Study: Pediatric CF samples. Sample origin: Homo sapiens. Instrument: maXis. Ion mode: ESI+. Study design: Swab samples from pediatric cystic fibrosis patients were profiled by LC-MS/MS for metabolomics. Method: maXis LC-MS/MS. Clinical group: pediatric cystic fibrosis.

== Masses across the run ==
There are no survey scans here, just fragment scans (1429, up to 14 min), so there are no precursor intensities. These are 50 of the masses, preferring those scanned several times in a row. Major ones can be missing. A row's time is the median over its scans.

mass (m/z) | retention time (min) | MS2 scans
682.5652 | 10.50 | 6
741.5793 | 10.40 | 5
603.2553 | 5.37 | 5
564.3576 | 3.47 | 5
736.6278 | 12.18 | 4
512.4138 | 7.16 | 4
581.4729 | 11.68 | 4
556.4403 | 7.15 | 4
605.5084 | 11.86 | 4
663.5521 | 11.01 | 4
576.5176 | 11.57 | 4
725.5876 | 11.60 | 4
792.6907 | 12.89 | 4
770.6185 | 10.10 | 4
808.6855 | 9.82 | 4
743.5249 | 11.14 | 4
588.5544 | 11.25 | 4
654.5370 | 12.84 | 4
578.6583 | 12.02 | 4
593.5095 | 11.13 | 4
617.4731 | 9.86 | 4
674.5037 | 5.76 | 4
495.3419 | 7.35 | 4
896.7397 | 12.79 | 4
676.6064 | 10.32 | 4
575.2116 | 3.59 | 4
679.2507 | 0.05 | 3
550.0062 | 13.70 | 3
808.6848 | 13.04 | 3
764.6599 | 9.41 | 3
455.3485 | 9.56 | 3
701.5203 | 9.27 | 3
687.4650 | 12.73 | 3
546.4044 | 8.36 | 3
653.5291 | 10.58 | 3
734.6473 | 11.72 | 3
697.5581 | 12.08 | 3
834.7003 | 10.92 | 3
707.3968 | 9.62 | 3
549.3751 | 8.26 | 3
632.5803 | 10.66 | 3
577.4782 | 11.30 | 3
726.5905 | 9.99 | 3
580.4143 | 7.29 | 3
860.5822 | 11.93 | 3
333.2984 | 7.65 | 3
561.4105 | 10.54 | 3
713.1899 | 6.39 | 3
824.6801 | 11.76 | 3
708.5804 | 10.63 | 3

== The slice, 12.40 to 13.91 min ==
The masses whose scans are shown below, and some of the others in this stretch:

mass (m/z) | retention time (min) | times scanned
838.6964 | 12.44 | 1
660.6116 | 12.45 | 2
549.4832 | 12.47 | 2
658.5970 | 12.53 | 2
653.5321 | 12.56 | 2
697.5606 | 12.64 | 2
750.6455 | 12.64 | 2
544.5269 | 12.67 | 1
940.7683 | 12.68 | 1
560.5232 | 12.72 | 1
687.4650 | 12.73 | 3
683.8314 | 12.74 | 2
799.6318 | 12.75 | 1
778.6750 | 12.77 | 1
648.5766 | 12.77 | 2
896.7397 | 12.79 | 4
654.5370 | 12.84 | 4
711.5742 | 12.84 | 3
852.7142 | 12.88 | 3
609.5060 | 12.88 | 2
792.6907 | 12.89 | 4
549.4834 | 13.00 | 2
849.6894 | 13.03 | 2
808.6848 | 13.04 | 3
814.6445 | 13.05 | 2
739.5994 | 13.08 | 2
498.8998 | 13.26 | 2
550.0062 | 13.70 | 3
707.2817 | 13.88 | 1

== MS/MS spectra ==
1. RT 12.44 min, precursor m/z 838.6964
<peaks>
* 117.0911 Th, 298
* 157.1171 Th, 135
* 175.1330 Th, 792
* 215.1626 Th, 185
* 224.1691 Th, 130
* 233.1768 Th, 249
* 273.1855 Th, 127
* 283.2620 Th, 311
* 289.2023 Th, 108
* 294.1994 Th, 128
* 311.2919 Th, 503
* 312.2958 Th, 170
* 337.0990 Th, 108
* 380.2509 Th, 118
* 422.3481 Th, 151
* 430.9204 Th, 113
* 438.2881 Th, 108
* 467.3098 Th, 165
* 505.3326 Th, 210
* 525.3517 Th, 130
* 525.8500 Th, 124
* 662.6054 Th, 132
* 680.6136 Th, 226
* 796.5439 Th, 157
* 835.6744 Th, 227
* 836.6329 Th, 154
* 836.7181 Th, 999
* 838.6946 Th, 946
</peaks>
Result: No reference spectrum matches. Formula: undetermined. By mass alone: 117.0911 C6H13O2+.

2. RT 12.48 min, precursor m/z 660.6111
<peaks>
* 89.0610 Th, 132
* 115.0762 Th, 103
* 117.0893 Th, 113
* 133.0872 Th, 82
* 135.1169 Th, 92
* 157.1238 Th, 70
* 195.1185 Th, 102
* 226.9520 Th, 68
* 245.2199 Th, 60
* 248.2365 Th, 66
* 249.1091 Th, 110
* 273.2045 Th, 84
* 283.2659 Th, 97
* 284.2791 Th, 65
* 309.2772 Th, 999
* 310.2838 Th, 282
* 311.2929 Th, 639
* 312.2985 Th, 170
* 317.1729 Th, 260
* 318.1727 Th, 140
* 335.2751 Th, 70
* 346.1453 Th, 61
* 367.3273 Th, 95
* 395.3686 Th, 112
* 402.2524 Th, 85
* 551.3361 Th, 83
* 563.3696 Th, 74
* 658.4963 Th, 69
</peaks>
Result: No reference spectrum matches. Tentative formulas, best first: C39H82NO6+ 0.41. By mass alone: 135.1169 C10H15+.

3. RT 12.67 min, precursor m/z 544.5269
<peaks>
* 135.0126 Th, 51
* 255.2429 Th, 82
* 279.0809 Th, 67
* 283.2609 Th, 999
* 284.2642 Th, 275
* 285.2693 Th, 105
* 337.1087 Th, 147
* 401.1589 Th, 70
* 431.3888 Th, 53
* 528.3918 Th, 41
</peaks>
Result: Ion C33H70NO4+, likely [M+NH4]+ of C33H66O4; structure open. Estimated probability 0.76.
Peak formulas, by exact mass: 283.2609: C18H35O2+

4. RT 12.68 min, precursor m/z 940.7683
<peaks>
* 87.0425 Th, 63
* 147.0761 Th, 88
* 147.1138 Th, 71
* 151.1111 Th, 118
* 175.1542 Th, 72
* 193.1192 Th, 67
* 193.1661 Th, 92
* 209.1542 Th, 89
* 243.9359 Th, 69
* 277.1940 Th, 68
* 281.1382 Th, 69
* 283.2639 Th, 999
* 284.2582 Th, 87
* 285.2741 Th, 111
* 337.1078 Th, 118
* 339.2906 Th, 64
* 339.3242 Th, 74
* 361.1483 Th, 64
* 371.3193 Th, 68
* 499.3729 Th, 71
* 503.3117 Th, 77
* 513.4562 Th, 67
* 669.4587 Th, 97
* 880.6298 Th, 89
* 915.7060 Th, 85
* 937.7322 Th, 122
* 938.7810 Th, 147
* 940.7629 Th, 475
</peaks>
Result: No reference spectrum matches. Formula: undetermined. By mass alone: 147.0761 C5H11N2O3+.

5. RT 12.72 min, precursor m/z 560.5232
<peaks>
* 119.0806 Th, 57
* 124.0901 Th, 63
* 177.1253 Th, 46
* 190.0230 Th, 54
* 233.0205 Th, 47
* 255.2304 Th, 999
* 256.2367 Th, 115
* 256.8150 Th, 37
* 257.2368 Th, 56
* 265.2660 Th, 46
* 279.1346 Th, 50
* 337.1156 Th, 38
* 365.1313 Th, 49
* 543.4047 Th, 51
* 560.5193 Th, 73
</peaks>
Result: Ion C33H70NO5+, likely [M+NH4]+ of C33H66O5; structure open. This scan alone may not settle the call. Estimated probability 0.86.
Peak formulas, by exact mass: 255.2304: C16H31O2+ | 560.5193: C33H70NO5+ precursor

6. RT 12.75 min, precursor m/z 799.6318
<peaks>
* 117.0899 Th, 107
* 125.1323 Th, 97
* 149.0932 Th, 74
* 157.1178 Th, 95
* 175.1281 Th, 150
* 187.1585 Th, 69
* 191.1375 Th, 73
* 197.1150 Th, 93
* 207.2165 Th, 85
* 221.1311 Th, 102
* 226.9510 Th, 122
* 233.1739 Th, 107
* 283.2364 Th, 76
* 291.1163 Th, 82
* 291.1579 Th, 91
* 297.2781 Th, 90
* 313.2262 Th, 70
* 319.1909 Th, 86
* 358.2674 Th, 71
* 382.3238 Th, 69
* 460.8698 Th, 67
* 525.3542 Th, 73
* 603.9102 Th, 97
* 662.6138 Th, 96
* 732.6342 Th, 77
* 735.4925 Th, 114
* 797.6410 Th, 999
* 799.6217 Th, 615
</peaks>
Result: Tentative composition C46H87O10+. This ion alone may not settle the call. Much of the strong signal is not assigned to this ion.

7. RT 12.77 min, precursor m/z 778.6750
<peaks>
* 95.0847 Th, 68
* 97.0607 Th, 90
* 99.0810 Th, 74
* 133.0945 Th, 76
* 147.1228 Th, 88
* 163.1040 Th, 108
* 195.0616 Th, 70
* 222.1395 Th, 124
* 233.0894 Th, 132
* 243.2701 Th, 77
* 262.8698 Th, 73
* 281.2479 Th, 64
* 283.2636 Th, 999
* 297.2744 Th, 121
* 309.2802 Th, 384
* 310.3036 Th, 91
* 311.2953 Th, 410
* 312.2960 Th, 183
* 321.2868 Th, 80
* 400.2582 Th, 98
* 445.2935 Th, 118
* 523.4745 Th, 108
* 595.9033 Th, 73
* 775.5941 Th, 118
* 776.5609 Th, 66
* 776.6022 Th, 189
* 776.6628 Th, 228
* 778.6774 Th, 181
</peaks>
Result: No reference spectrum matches. Formula: undetermined. By mass alone: 147.1228 C5H15N4O+, 99.0810 C6H11O+, 95.0847 C7H11+.

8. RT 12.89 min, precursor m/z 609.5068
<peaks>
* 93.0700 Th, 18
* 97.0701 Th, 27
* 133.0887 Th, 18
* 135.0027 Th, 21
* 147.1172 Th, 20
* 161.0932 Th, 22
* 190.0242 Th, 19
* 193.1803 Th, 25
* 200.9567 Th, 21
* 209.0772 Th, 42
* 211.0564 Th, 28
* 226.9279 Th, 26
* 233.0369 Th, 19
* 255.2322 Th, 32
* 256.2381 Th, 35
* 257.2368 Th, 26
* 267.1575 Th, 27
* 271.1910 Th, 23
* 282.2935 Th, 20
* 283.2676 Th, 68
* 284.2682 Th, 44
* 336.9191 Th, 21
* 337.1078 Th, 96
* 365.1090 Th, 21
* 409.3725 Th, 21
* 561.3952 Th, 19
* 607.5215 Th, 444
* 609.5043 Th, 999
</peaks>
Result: Tentative composition C37H69O6+. This scan alone may not settle the call.

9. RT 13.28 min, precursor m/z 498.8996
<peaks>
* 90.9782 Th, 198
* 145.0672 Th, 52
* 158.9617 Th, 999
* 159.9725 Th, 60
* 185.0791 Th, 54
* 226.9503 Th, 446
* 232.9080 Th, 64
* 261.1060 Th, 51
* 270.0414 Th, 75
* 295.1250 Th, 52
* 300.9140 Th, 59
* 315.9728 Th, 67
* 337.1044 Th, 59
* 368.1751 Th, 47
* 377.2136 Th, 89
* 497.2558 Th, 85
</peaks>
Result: Likely salt cluster ion. Estimated probability 0.80.

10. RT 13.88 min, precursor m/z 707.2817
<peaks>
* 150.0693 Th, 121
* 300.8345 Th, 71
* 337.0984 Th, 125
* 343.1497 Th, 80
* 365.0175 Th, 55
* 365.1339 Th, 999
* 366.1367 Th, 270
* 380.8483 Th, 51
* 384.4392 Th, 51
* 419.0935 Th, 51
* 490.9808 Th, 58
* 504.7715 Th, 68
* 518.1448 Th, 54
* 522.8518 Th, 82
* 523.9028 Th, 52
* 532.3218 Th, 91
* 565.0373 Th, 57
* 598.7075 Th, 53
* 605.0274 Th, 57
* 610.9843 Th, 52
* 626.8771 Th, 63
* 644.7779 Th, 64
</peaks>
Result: Tentatively Di(propylene glycol) dibenzoate, CC(COCC(C)OC(=O)c1ccccc1)OC(=O)c1ccccc1 or a related isomer (C20H22O5, [2M+Na]+). This ion alone may not settle the call. Estimated probability 0.61.
Peak formulas, by exact mass: 343.1497: C18H24NaO5+ | 365.1339: C20H22NaO5+ | 419.0935: C18H20NaO10+

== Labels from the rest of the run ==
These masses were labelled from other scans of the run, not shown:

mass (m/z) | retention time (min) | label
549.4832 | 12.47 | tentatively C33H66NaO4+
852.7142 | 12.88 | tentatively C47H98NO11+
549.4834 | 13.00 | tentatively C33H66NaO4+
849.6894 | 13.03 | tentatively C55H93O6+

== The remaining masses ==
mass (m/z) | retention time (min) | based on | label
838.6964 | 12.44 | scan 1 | no label
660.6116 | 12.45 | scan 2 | no label
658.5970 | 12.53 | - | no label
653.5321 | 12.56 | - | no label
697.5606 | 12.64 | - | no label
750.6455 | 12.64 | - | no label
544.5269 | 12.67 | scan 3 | probably C33H66O4 [M+NH4]+
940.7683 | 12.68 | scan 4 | no label
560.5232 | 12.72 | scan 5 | probably C33H66O5 [M+NH4]+, in a PEG-type series, so probably a contaminant
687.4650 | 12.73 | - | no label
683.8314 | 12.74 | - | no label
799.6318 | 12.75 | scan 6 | tentatively C46H87O10+ (the spectrum may be mixed)
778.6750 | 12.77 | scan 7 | no label
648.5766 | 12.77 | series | likely a PEG-type polymer or detergent, in a series with steps of C2H4O
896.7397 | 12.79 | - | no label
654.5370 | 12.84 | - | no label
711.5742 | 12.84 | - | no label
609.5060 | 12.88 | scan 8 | tentatively C37H69O6+
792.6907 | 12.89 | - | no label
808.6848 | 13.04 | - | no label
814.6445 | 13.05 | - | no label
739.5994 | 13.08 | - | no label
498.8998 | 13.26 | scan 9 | probably a salt cluster ion
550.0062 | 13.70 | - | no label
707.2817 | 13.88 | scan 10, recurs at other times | tentatively Di(propylene glycol) dibenzoate or an isomer, C20H22O5 [2M+Na]+, usually a lab contaminant (perhaps background, or a peak's tail)